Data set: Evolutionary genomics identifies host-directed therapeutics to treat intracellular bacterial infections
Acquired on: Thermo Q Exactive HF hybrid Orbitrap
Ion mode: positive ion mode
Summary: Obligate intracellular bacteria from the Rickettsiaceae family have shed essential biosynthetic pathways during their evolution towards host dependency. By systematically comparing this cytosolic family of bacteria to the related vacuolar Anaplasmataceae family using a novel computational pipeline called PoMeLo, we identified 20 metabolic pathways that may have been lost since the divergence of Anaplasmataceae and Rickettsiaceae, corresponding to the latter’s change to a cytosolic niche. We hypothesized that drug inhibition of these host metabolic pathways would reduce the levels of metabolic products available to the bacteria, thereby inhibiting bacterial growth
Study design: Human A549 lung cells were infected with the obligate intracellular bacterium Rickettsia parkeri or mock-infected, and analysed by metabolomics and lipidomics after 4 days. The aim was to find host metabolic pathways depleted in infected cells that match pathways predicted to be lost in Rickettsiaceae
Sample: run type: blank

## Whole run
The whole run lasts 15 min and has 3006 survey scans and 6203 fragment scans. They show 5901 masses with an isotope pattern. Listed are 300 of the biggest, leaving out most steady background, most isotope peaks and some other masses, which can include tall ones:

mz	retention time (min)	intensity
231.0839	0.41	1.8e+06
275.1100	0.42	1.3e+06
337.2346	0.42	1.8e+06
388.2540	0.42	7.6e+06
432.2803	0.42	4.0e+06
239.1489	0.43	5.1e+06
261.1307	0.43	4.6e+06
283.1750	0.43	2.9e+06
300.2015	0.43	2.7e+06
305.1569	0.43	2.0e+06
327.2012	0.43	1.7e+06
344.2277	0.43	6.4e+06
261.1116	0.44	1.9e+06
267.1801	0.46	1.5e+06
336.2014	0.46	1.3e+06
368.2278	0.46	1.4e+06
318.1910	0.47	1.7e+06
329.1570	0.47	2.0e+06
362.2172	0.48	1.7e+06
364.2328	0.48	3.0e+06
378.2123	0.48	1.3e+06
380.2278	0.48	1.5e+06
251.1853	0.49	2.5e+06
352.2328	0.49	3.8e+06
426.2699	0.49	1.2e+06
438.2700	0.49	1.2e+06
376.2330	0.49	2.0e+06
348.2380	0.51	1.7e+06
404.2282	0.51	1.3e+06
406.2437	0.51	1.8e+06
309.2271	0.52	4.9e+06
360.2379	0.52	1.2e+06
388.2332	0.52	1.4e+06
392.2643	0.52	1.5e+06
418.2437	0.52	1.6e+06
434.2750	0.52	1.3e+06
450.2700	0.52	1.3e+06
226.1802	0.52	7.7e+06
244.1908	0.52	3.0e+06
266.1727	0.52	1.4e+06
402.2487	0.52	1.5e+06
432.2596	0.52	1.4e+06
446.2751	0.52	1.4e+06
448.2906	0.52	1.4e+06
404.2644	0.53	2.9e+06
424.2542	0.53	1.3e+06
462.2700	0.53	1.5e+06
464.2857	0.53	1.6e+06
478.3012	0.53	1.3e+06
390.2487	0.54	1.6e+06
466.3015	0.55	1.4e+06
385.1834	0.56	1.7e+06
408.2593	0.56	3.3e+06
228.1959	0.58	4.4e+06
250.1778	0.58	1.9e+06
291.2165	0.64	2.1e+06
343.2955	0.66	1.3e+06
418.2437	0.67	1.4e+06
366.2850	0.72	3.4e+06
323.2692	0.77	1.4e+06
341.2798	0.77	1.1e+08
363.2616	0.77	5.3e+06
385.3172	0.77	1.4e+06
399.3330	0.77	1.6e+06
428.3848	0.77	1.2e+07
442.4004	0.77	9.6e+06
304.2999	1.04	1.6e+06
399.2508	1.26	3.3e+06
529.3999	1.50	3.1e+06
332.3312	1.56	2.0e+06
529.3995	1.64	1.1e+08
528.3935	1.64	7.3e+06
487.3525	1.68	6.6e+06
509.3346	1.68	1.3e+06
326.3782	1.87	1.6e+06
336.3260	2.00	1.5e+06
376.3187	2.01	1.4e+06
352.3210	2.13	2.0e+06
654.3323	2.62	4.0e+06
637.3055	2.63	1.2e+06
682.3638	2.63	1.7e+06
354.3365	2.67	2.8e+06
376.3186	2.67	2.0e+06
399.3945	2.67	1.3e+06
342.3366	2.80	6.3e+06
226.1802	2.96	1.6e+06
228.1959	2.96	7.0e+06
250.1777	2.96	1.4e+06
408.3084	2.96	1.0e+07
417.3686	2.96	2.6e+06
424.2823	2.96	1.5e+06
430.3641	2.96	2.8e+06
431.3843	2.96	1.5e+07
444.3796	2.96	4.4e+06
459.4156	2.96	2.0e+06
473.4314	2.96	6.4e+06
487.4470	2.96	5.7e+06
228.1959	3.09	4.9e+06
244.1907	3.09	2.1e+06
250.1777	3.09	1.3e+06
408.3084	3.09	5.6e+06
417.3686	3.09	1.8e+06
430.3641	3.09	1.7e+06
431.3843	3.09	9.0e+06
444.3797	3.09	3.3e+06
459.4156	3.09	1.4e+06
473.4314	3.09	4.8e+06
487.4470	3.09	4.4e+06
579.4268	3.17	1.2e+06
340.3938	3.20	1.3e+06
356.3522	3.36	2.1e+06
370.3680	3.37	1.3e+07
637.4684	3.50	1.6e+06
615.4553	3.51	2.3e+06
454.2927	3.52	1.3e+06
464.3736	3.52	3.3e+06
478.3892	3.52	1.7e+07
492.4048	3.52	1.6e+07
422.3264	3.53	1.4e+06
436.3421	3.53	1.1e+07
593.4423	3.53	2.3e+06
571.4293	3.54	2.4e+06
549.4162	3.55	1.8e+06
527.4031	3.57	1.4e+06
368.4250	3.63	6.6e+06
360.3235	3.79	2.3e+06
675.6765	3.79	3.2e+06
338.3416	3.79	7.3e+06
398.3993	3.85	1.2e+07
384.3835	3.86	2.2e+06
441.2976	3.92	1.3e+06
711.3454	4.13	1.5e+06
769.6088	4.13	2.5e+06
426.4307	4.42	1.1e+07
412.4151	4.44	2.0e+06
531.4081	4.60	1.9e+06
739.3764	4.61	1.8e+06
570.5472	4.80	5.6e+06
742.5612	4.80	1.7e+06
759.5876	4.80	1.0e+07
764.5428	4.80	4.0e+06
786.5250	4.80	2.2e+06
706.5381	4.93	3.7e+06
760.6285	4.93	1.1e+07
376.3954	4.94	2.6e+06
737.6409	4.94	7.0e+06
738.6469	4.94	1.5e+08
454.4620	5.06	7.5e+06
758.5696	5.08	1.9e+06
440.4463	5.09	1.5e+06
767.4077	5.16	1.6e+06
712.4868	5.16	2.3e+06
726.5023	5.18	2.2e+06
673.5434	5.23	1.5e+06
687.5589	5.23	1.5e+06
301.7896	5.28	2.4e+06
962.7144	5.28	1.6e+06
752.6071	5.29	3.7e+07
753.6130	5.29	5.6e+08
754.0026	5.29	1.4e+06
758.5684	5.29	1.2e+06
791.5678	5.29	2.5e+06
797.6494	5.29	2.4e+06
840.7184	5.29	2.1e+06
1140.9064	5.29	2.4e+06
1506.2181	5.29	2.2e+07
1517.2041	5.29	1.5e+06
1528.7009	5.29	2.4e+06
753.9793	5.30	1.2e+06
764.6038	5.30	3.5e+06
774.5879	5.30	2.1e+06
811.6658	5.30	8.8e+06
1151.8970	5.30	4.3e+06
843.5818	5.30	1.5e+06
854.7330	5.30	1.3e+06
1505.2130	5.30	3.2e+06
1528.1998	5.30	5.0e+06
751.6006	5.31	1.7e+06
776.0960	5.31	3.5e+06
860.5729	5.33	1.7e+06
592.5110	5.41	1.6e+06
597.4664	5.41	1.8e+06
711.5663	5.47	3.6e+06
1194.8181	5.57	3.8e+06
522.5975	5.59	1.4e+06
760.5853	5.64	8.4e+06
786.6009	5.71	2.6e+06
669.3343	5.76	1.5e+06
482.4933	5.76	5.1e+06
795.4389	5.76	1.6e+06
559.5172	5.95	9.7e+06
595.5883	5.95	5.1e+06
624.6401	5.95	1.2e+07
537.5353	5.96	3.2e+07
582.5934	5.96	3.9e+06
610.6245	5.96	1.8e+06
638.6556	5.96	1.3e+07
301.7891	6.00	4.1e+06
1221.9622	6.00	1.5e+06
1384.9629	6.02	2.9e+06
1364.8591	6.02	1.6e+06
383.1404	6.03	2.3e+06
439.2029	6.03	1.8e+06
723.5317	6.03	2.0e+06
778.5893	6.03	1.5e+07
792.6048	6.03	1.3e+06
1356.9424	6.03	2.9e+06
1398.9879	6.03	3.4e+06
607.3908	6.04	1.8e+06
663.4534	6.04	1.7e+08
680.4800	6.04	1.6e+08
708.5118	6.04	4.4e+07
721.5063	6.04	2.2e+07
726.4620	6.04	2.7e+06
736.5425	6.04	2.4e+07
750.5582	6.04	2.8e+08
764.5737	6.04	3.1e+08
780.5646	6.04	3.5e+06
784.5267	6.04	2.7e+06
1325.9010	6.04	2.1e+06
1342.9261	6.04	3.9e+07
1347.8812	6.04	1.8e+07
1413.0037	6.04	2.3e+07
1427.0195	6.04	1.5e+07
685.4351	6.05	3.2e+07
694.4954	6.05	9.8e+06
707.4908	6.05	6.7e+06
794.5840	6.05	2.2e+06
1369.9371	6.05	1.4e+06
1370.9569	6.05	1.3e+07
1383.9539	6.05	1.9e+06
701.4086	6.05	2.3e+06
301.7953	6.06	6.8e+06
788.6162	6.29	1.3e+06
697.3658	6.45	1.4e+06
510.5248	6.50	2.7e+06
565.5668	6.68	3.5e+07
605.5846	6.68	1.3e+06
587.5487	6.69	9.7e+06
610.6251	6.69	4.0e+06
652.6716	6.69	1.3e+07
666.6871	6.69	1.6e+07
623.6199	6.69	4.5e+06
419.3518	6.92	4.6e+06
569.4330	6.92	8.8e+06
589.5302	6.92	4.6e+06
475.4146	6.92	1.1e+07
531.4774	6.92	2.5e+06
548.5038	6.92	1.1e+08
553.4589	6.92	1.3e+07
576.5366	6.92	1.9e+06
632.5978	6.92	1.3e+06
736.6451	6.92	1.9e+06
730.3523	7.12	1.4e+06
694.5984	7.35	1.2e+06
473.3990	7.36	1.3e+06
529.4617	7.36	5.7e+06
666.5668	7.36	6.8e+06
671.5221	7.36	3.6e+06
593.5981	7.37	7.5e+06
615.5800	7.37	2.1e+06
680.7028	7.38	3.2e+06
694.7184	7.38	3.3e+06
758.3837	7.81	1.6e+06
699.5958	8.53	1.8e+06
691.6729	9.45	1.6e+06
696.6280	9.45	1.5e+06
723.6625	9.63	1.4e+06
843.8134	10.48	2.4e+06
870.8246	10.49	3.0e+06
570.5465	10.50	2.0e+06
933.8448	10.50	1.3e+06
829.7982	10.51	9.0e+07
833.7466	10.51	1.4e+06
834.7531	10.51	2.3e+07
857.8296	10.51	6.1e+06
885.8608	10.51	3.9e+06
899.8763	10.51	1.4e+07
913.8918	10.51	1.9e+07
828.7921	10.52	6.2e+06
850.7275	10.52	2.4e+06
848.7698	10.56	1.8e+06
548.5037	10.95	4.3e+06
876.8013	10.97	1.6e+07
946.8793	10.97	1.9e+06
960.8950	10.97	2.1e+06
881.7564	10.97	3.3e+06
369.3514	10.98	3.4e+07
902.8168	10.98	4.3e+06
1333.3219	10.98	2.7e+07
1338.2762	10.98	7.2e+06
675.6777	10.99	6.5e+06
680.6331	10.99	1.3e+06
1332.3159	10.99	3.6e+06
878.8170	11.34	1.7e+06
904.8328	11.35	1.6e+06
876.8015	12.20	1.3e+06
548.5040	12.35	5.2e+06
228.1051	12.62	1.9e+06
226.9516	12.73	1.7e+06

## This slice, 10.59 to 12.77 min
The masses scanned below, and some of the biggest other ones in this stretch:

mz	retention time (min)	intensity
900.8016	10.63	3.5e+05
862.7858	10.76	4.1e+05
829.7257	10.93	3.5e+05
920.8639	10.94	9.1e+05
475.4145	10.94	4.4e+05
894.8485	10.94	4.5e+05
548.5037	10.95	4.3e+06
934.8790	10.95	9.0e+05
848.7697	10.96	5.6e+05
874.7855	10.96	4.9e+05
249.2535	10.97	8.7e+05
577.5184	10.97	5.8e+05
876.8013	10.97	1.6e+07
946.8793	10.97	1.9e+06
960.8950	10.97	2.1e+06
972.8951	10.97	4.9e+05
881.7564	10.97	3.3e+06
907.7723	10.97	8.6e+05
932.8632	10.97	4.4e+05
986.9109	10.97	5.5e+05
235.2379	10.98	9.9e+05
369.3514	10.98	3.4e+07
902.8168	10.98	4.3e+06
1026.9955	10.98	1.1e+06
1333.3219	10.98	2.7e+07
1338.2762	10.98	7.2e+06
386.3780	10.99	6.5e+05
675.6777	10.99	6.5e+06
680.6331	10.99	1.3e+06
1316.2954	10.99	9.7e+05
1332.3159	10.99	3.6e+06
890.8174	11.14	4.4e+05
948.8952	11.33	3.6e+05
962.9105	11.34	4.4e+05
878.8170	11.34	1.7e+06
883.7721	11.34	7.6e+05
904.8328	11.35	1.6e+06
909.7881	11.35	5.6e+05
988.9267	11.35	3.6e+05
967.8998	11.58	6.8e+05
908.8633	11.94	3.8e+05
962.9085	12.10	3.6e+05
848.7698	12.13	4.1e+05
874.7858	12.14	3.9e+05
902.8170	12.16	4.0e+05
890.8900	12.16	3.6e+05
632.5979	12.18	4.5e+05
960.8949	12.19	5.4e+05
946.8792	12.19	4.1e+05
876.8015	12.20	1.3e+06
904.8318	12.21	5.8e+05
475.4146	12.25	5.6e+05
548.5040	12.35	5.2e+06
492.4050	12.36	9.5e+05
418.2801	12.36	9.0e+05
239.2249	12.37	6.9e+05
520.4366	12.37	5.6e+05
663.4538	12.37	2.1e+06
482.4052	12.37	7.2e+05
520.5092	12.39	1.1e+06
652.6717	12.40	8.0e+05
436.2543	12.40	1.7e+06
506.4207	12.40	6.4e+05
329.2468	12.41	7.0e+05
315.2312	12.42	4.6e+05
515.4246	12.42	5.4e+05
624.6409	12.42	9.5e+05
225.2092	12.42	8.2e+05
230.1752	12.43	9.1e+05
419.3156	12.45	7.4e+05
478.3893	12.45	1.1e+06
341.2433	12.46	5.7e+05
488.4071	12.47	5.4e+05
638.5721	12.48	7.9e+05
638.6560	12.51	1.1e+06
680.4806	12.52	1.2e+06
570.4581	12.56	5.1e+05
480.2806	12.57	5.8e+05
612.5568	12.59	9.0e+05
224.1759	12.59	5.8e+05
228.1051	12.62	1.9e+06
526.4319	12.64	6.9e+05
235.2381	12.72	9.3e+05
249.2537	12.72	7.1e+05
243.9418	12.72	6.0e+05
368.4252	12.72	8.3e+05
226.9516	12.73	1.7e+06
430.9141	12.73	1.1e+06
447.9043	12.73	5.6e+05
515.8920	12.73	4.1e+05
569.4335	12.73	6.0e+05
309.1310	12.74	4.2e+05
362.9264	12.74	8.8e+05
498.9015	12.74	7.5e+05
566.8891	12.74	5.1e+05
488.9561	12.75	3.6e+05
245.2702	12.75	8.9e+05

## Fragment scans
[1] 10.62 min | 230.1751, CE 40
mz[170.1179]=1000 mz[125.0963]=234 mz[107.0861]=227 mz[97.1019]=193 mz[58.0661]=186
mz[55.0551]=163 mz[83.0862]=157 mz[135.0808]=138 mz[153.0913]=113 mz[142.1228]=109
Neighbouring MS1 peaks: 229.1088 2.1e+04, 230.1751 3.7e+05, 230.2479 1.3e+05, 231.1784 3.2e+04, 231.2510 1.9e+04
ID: Likely formula C12H23NO3 ([M+H]+, ion C12H24NO3+). Estimated probability 0.78.
Annotated peaks: 55.0551 C4H7+; 58.0661 C3H8N+; 83.0862 C6H11+; 97.1019 C7H13+; 107.0861 C8H11+; 125.0963 C8H13O+; 135.0808 C9H11O+; 142.1228 C8H16NO+ loss of C4H8O2; 153.0913 C9H13O2+; 170.1179 C9H16NO2+ loss of C3H8O

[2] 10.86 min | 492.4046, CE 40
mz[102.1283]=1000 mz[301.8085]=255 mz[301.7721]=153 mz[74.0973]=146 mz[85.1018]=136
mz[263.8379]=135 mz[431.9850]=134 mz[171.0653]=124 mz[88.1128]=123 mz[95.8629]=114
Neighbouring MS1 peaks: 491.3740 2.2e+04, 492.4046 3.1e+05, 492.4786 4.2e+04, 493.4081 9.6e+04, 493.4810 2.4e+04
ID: Tentative composition C30H54NO4+. This scan alone may not settle the call. Estimated probability 0.72.
Annotated peaks: 85.1018 C6H13+

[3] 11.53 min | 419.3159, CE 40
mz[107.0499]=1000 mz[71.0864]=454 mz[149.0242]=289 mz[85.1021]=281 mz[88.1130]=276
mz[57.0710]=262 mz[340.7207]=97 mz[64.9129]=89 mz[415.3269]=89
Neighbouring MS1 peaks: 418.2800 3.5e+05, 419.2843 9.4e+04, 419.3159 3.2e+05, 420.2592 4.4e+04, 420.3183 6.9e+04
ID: Likely formula C26H42O4 ([M+H]+, ion C26H43O4+). Estimated probability 0.95.
Annotated peaks: 57.0710 C4H9+; 71.0864 C5H11+; 85.1021 C6H13+; 107.0499 C7H7O+; 149.0242 C8H5O3+

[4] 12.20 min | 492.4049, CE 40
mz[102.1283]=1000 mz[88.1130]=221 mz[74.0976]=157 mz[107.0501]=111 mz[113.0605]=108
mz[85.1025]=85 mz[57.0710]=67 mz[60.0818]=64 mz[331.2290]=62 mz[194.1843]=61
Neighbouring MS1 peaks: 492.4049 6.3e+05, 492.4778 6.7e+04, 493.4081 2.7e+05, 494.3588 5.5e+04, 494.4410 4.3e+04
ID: Tentative composition C30H54NO4+. Estimated probability 0.74.
Annotated peaks: 57.0710 C4H9+; 85.1025 C6H13+; 107.0501 C7H7O+; 113.0605 C6H9O2+

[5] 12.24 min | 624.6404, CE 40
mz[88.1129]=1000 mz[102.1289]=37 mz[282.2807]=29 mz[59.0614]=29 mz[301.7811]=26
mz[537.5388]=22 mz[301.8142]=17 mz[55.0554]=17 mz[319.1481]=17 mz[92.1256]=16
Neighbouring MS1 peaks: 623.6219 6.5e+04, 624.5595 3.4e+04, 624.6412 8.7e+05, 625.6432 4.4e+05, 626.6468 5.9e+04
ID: Small ions: 88.1129 C5H14N+. Candidate ion formulas, none certain: C39H82N3O2+, score 0.30.

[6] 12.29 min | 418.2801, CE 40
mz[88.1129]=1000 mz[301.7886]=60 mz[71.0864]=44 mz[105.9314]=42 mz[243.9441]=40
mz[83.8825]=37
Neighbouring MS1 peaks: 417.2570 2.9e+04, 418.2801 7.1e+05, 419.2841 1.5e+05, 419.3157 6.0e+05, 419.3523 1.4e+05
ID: Tentative composition C21H40NO7+. This scan alone may not settle the call. Estimated probability 0.70.
Annotated peaks: 71.0864 C5H11+; 88.1129 C5H14N+

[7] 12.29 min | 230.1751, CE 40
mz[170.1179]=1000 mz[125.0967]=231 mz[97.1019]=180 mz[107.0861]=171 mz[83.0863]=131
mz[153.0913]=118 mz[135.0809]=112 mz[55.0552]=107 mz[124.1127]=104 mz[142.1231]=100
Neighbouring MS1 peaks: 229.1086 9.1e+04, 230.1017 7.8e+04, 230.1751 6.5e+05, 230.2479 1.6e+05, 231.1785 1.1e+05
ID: Likely formula C12H23NO3 ([M+H]+, ion C12H24NO3+). Estimated probability 0.78.
Annotated peaks: 55.0552 C4H7+; 83.0863 C6H11+; 97.1019 C7H13+; 107.0861 C8H11+; 124.1127 C8H14N+; 125.0967 C8H13O+; 135.0809 C9H11O+; 142.1231 C8H16NO+ loss of C4H8O2; 153.0913 C9H13O2+; 170.1179 C9H16NO2+ loss of C3H8O

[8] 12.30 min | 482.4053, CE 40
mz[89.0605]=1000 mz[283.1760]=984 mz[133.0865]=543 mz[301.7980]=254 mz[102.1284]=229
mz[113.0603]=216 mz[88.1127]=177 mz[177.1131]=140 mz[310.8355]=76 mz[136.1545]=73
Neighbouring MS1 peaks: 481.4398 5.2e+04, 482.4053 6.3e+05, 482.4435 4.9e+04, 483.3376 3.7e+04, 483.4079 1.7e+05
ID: Ion formula C25H56NO7+; adduct and structure open. Estimated probability 0.98.
Annotated peaks: 113.0603 C6H9O2+; 283.1760 C12H27O7+

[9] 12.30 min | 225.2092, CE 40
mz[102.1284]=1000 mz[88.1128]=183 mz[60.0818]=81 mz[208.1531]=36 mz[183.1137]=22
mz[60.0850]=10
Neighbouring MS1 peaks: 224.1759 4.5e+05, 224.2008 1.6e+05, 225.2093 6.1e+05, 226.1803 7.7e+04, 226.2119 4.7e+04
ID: Small ions: 102.1284 C6H16N+, 88.1128 C5H14N+.

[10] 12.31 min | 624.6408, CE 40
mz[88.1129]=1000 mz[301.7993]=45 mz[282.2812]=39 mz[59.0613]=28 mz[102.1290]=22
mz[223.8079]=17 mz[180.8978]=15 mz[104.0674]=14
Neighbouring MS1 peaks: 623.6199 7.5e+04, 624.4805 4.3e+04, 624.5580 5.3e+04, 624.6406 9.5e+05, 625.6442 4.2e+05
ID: Small ions: 88.1129 C5H14N+. Candidate ion formulas, none certain: C39H82N3O2+, score 0.29.

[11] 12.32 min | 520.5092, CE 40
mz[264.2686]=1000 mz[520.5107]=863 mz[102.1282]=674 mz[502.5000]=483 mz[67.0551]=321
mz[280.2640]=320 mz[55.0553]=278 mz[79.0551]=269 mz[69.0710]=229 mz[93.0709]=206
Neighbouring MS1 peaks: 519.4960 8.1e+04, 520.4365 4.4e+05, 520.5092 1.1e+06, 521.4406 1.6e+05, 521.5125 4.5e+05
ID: Ion formula C34H66NO2+; adduct and structure open. Estimated probability 0.99.
Annotated peaks: 55.0553 C4H7+; 67.0551 C5H7+; 69.0710 C5H9+; 79.0551 C6H7+; 93.0709 C7H9+; 102.1282 C6H16N+; 502.5000 C34H64NO+ loss of H2O; 520.5107 precursor

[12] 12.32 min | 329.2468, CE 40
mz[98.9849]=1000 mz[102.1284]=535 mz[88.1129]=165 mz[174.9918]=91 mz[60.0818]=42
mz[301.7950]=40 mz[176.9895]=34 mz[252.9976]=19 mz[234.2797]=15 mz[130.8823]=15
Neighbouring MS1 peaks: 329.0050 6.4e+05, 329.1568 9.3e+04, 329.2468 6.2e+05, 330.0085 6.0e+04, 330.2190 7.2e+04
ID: Small ions: 102.1284 C6H16N+, 88.1129 C5H14N+. The spectrum may be mixed.

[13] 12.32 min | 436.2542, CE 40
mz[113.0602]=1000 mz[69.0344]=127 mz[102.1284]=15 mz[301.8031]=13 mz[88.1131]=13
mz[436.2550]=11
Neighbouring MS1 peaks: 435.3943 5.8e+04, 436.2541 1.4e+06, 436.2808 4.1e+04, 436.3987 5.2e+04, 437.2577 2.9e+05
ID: [M+NH4]+ of C20H34O9; best candidate, uncertain: C=C(C)C(=O)OCCOCCOCCOCCOCCOCCOC(=O)C(=C)C. Estimated probability 0.68.
Annotated peaks: 69.0344 C4H5O+; 113.0602 C6H9O2+; 436.2550 precursor
Candidates for C20H34O9 [M+NH4]+, with the chance of each: C=C(C)C(=O)OCCOCCOCCOCCOCCOCCOC(=O)C(=C)C 0.68; not listed 0.32

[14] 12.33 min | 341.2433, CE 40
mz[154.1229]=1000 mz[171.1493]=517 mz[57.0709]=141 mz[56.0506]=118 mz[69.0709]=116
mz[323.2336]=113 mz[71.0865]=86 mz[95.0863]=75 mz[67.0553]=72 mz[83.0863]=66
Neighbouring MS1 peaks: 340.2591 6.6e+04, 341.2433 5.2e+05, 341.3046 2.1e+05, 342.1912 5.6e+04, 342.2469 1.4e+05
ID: Ion formula C18H33N2O4+; adduct and structure open. Estimated probability 0.95.
Annotated peaks: 56.0506 C3H6N+; 57.0709 C4H9+; 67.0553 C5H7+; 69.0709 C5H9+; 71.0865 C5H11+; 83.0863 C6H11+; 95.0863 C7H11+; 154.1229 C9H16NO+; 171.1493 C9H19N2O+

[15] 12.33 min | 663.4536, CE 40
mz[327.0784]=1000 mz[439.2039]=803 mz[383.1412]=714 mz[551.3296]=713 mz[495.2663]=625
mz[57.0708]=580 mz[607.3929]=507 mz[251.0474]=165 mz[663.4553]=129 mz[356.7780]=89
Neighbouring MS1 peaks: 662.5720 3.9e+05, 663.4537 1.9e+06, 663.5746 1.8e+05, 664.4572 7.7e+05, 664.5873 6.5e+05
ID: Unassigned.

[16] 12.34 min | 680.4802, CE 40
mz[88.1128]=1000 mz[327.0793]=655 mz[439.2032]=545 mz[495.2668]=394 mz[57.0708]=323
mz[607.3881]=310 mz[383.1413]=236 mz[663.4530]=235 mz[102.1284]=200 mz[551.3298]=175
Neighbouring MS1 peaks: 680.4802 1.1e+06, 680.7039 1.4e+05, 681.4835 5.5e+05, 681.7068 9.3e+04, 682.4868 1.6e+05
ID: Tentative composition C42H67NO4P+. Estimated probability 0.55.
Annotated peaks: 57.0708 C4H9+; 327.0793 C18H16O4P+

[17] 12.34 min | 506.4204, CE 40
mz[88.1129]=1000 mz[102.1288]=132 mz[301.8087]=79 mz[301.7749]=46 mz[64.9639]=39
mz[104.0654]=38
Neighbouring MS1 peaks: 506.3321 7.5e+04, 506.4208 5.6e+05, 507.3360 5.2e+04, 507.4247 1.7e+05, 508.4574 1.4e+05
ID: Candidate ion formulas, none certain: C31H56NO4+, score 0.82. If right, neutral C31H55NO4, [M+H]+. If C31H56NO4+: fragment formulas: 102.1288 C6H16N+, 88.1129 C5H14N+.

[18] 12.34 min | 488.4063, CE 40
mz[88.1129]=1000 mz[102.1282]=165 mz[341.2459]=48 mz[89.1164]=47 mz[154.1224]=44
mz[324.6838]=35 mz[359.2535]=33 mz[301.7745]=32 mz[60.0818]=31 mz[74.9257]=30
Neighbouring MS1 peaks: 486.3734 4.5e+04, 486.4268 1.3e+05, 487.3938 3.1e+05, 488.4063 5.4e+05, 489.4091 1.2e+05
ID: Small ions: 102.1282 C6H16N+, 88.1129 C5H14N+. Candidate ion formulas, none certain: C26H54N3O5+, score 0.25.

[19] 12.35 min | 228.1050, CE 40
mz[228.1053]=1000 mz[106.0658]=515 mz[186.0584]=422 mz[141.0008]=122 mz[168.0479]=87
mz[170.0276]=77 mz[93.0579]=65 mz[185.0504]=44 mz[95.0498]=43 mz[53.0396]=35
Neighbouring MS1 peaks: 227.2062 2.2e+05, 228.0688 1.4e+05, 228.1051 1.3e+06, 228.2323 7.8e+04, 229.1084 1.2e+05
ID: Reads as metal adduct ion. Estimated probability 0.63.

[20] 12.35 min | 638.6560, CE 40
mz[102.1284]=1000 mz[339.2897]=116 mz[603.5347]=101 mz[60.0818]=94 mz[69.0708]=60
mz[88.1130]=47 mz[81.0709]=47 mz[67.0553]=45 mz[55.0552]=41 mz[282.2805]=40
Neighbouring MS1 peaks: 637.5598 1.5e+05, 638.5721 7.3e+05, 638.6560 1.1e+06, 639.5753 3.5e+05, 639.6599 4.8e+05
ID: Small ions: 102.1284 C6H16N+, 69.0708 C5H9+. Candidate ion formulas, none certain: C40H84N3O2+, score 0.19.

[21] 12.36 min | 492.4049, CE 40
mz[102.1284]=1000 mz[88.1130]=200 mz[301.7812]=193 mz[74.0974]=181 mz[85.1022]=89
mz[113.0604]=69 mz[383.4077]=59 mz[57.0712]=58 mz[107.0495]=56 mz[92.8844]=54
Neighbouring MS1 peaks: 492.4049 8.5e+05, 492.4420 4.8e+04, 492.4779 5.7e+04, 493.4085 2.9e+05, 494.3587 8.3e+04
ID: Tentative composition C30H54NO4+. Estimated probability 0.74.
Annotated peaks: 57.0712 C4H9+; 85.1022 C6H13+; 107.0495 C7H7O+; 113.0604 C6H9O2+

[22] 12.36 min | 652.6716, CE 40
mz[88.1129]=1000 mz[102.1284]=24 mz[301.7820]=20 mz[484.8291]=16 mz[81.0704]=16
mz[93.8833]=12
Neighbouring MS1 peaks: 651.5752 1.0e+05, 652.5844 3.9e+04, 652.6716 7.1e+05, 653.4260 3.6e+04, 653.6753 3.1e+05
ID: Small ions: 88.1129 C5H14N+. Candidate ion formulas, none certain: C41H86N3O2+, score 0.56.

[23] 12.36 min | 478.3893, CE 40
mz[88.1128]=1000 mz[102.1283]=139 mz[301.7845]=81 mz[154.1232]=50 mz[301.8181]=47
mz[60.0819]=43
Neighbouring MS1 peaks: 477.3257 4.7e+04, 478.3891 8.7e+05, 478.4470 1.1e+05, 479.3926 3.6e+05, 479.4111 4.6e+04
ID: Tentative composition C29H52NO4+. Estimated probability 0.51.
Annotated peaks: 60.0819 C3H10N+; 88.1128 C5H14N+; 102.1283 C6H16N+; 154.1232 C9H16NO+

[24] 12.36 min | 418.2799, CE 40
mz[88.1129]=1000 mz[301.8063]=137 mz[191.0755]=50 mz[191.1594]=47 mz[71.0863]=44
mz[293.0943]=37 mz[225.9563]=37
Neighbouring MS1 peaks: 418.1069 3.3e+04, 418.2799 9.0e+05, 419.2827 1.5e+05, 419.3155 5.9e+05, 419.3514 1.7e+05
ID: Tentative composition C21H40NO7+. Estimated probability 0.72.
Annotated peaks: 71.0863 C5H11+; 88.1129 C5H14N+

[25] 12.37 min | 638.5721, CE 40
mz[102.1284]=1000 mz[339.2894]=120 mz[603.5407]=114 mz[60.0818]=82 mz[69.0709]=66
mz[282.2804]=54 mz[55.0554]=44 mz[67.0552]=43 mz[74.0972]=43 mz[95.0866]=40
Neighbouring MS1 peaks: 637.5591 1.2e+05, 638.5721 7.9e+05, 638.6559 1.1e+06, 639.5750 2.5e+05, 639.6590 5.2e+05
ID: Ion formula C39H76NO5+; adduct and structure open. Estimated probability 1.00.
Annotated peaks: 55.0554 C4H7+; 67.0552 C5H7+; 69.0709 C5H9+; 95.0866 C7H11+; 282.2804 C18H36NO+

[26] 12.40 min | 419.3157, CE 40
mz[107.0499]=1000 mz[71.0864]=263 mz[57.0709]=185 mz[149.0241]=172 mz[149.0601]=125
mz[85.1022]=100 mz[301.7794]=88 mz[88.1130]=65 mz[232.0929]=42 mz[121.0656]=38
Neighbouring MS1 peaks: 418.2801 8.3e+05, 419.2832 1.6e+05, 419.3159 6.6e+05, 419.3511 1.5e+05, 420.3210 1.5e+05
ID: Likely formula C26H42O4 ([M+H]+, ion C26H43O4+). Estimated probability 0.96.
Annotated peaks: 57.0709 C4H9+; 71.0864 C5H11+; 85.1022 C6H13+; 107.0499 C7H7O+; 149.0241 C8H5O3+; 149.0601 C9H9O2+

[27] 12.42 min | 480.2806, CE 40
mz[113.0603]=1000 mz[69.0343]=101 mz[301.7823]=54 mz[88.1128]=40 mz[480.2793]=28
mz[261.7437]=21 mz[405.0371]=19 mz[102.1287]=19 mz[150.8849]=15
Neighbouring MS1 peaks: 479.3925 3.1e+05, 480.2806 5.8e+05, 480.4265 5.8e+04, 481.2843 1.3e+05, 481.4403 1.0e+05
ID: [M+NH4]+ of C22H38O10; best candidate, uncertain: C=C(C)C(=O)OCCOCCOCCOCCOCCOCCOCCOC(=O)C(=C)C. Estimated probability 0.55. Likely class: Carboxylic acids and derivatives.
Annotated peaks: 69.0343 C4H5O+; 113.0603 C6H9O2+; 480.2793 precursor
Candidates for C22H38O10 [M+NH4]+, with the chance of each: C=C(C)C(=O)OCCOCCOCCOCCOCCOCCOCCOC(=O)C(=C)C 0.55; not listed 0.45

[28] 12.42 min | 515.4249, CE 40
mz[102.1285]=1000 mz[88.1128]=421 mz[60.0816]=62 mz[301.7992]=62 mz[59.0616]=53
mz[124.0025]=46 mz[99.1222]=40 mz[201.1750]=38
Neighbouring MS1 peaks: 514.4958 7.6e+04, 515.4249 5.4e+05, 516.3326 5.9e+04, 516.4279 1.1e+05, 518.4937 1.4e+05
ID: Small ions: 102.1285 C6H16N+, 88.1128 C5H14N+, 60.0816 C3H10N+.

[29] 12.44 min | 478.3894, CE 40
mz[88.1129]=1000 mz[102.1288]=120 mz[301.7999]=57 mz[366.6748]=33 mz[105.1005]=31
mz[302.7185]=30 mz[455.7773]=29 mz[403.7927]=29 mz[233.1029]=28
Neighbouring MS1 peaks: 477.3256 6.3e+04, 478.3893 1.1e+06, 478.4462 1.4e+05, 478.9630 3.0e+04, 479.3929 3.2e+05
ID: Tentative composition C29H52NO4+. Estimated probability 0.84.
Annotated peaks: 88.1129 C5H14N+; 102.1288 C6H16N+

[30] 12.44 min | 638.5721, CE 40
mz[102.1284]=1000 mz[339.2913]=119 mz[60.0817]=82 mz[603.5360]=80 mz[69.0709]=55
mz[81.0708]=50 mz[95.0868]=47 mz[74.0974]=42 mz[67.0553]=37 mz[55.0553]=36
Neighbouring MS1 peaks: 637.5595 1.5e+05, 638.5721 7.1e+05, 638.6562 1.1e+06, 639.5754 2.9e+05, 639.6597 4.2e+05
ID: Ion formula C39H76NO5+; adduct and structure open. Estimated probability 1.00.
Annotated peaks: 69.0709 C5H9+; 81.0708 C6H9+; 95.0868 C7H11+; 339.2913 C21H39O3+

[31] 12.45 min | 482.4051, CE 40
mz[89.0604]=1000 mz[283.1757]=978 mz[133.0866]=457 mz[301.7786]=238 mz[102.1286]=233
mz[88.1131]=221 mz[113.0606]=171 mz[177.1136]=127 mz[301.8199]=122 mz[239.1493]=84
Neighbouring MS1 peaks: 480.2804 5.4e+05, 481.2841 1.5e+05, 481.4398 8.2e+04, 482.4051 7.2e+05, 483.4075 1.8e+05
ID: Ion formula C25H56NO7+; adduct and structure open. Estimated probability 0.98.
Annotated peaks: 113.0606 C6H9O2+

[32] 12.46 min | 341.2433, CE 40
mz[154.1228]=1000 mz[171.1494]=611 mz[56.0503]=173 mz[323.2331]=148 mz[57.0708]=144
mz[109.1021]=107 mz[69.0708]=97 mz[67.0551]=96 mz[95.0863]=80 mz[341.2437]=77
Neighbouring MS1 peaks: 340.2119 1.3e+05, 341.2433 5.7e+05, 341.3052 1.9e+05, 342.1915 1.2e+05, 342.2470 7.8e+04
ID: Ion formula C18H33N2O4+; adduct and structure open. Estimated probability 0.95.
Annotated peaks: 56.0503 C3H6N+; 57.0708 C4H9+; 67.0551 C5H7+; 69.0708 C5H9+; 95.0863 C7H11+; 109.1021 C8H13+; 154.1228 C9H16NO+; 171.1494 C9H19N2O+; 341.2437 precursor

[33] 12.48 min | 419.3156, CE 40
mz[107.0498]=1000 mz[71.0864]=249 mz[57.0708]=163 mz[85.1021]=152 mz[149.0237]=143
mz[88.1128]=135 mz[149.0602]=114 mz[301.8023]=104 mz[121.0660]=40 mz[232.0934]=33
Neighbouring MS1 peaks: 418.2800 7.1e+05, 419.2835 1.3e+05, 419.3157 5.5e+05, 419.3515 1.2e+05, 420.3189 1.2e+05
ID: Likely formula C26H42O4 ([M+H]+, ion C26H43O4+). Estimated probability 0.96.
Annotated peaks: 57.0708 C4H9+; 71.0864 C5H11+; 85.1021 C6H13+; 107.0498 C7H7O+; 121.0660 C8H9O+; 149.0237 C8H5O3+; 149.0602 C9H9O2+

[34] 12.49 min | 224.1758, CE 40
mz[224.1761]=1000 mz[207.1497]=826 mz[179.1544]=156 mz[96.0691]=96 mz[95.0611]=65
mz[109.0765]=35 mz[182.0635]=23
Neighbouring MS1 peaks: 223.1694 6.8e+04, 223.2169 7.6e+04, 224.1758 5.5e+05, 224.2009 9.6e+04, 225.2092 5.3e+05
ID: Ion formula C12H22N3O+; adduct and structure open. Estimated probability 0.96.
Annotated peaks: 95.0611 C5H7N2+; 109.0765 C6H9N2+; 179.1544 C11H19N2+ loss of CH3NO; 207.1497 C12H19N2O+ loss of NH3; 224.1761 precursor

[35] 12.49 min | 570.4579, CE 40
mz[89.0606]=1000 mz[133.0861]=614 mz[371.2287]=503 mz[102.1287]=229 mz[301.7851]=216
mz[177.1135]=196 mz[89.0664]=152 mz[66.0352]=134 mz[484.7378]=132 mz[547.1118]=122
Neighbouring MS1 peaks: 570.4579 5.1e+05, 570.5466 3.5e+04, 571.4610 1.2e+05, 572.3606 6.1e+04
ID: Ion formula C29H64NO9+; adduct and structure open. Estimated probability 0.97.
Annotated peaks: 89.0606 C4H9O2+; 133.0861 C6H13O3+; 177.1135 C8H17O4+

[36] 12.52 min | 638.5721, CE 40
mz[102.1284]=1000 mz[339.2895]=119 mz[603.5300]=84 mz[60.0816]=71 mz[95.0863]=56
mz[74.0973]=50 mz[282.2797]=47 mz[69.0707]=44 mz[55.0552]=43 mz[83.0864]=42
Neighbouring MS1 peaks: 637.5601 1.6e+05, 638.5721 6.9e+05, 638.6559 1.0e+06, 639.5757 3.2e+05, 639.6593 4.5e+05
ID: Ion formula C39H76NO5+; adduct and structure open. Estimated probability 1.00.
Annotated peaks: 55.0552 C4H7+; 69.0707 C5H9+; 83.0864 C6H11+; 95.0863 C7H11+

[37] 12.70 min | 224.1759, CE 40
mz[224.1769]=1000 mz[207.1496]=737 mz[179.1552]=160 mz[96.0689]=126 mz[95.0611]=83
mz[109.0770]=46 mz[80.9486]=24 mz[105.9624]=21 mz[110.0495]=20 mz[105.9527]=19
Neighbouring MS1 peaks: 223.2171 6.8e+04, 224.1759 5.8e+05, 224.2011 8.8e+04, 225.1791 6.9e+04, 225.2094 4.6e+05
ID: Ion formula C12H22N3O+; adduct and structure open. Estimated probability 0.96.
Annotated peaks: 95.0611 C5H7N2+; 109.0770 C6H9N2+; 179.1552 C11H19N2+ loss of CH3NO; 207.1496 C12H19N2O+ loss of NH3; 224.1769 precursor

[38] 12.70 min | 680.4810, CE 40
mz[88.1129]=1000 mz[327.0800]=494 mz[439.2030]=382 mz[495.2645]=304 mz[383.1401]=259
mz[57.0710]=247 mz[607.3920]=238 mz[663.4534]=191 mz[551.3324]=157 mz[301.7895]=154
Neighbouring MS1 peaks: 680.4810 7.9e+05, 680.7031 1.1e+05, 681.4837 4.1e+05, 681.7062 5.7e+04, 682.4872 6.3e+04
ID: Ion formula C42H67NO4P+; adduct and structure open. This ion alone may not settle the call. Estimated probability 0.94.
Annotated peaks: 57.0710 C4H9+; 327.0800 C18H16O4P+; 551.3324 C34H48O4P+

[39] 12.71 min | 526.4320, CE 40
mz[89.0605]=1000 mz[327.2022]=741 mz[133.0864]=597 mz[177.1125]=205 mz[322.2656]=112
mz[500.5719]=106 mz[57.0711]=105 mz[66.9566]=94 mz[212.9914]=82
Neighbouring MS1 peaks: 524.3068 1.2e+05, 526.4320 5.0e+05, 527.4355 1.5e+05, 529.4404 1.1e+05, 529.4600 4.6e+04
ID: Likely formula C27H56O8 ([M+NH4]+, ion C27H60NO8+). Estimated probability 0.96.
Annotated peaks: 57.0711 C4H9+
Candidates for C27H56O8 [M+NH4]+, with the chance of each: CCCCCCCCCCCCCOCCOCCOCCOCCOCCOCCOCCO 0.19; CCCCCCCCCCCC(C)OCCOCCOCCOCCOCCOCCOCCO (in silico) 0.10; not listed 0.71

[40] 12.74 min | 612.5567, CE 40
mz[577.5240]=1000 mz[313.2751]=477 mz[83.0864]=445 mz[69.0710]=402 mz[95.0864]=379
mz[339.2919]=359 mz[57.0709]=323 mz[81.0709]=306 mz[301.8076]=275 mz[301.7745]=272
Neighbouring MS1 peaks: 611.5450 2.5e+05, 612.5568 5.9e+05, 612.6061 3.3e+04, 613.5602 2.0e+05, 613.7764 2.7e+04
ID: Level 3: DG 16:0_18:1 | C37H70O5 | [M+NH4]+. Chain lengths come from the fragments; sn-positions and double-bond positions are open.
Annotated peaks: 57.0709 C4H9+; 69.0710 C5H9+; 81.0709 C6H9+; 83.0864 C6H11+; 95.0864 C7H11+; 313.2751 C19H37O3+; 339.2919 C21H39O3+; 577.5240 C37H69O4+ loss of H2O + NH3

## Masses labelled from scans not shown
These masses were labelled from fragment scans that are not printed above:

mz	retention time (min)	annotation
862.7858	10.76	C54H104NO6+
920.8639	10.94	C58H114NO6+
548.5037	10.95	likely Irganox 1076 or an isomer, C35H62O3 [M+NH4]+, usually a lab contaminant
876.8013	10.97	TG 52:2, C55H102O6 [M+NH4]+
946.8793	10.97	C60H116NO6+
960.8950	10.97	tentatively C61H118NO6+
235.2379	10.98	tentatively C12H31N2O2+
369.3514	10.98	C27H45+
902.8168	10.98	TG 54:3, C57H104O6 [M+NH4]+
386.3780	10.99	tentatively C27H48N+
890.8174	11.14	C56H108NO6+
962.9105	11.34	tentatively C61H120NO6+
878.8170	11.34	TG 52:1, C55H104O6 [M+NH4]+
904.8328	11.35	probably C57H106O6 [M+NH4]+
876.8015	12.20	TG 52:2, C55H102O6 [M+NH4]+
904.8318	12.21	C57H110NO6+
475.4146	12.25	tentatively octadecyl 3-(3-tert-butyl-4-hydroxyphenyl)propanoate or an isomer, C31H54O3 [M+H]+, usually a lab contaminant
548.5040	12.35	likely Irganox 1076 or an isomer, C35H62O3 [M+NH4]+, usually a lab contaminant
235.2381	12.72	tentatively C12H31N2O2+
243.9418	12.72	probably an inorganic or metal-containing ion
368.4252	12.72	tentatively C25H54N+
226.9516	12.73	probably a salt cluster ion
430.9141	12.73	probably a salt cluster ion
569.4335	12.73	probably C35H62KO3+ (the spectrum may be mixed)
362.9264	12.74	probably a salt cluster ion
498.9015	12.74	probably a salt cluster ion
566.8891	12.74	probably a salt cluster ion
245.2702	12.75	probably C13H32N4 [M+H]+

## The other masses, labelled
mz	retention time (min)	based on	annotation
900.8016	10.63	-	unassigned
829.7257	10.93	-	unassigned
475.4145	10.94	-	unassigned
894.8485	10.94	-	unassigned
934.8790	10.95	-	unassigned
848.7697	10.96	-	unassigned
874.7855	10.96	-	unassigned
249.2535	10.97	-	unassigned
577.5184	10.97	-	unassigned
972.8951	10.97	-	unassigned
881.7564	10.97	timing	probably [M+Na]+ of the molecule that gives 876.8013 (TG 52:2)
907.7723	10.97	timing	probably [M+Na]+ of the molecule that gives 902.8168 (TG 54:3)
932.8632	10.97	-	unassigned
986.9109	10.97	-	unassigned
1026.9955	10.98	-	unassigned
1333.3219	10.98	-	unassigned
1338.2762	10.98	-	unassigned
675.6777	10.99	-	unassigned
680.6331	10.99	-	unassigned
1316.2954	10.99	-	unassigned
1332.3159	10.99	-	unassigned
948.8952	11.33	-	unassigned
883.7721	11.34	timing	probably [M+Na]+ of the molecule that gives 878.8170 (TG 52:1)
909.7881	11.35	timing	probably [M+Na]+ of the molecule that gives 904.8328 (C57H106O6)
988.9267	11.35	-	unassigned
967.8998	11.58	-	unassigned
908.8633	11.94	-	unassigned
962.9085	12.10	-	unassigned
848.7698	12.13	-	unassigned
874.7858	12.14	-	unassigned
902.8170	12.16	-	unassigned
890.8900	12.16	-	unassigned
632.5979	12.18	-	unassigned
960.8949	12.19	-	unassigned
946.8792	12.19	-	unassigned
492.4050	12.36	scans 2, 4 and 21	tentatively C30H54NO4+
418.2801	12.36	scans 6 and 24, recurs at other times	tentatively C21H40NO7+ (perhaps background, or a peak's tail)
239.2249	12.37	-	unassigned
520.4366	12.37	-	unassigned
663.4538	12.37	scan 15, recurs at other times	unassigned (perhaps background, or a peak's tail)
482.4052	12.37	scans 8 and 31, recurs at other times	C25H56NO7+ (perhaps background, or a peak's tail)
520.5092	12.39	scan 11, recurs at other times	C34H66NO2+ (perhaps background, or a peak's tail)
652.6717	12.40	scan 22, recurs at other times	unassigned (perhaps background, or a peak's tail)
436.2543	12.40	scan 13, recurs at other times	tentatively C=C(C)C(=O)OCCOCCOCCOCCOCCOCCOC(=O)C(=C)C, C20H34O9 [M+NH4]+, usually a lab contaminant (perhaps background, or a peak's tail)
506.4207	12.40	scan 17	unassigned
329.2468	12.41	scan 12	unassigned
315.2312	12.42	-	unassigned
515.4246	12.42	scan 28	unassigned
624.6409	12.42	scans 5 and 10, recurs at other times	unassigned (perhaps background, or a peak's tail)
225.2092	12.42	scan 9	unassigned
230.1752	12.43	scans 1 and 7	probably C12H23NO3 [M+H]+
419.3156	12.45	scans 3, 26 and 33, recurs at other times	probably C26H42O4 [M+H]+ (perhaps background, or a peak's tail)
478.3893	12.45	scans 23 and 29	tentatively C29H52NO4+
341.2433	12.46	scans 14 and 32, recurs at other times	C18H33N2O4+ (perhaps background, or a peak's tail)
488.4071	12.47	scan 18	unassigned
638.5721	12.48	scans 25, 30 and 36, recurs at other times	C39H76NO5+ (perhaps background, or a peak's tail)
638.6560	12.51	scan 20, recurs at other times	unassigned (perhaps background, or a peak's tail)
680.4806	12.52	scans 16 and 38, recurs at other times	tentatively C42H67NO4P+ (perhaps background, or a peak's tail)
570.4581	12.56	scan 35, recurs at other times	C29H64NO9+ (perhaps background, or a peak's tail)
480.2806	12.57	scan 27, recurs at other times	tentatively C=C(C)C(=O)OCCOCCOCCOCCOCCOCCOCCOC(=O)C(=C)C, C22H38O10 [M+NH4]+, usually a lab contaminant (perhaps background, or a peak's tail)
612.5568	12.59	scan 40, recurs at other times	DG 16:0_18:1, C37H70O5 [M+NH4]+ (perhaps background, or a peak's tail)
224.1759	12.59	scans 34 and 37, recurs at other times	C12H22N3O+ (perhaps background, or a peak's tail)
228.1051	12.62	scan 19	probably a metal adduct ion
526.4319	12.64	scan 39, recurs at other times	probably C27H56O8 [M+NH4]+ (perhaps background, or a peak's tail)
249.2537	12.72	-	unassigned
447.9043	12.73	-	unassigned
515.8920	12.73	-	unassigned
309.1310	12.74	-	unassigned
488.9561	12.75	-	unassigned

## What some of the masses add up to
- At 10.97 min, 2 masses probably come from one molecule, TG 52:2 (C55H102O6): 876.8013 [M+NH4]+ and 881.7564 [M+Na]+.
- At 10.98 min, 2 masses probably come from one molecule, TG 54:3 (C57H104O6): 902.8168 [M+NH4]+ and 907.7723 [M+Na]+.
- At 11.34 min, 2 masses probably come from one molecule, TG 52:1 (C55H104O6): 878.8170 [M+NH4]+ and 883.7721 [M+Na]+.
- At 11.35 min, 2 masses probably come from one molecule, C57H106O6: 904.8328 [M+NH4]+ and 909.7881 [M+Na]+.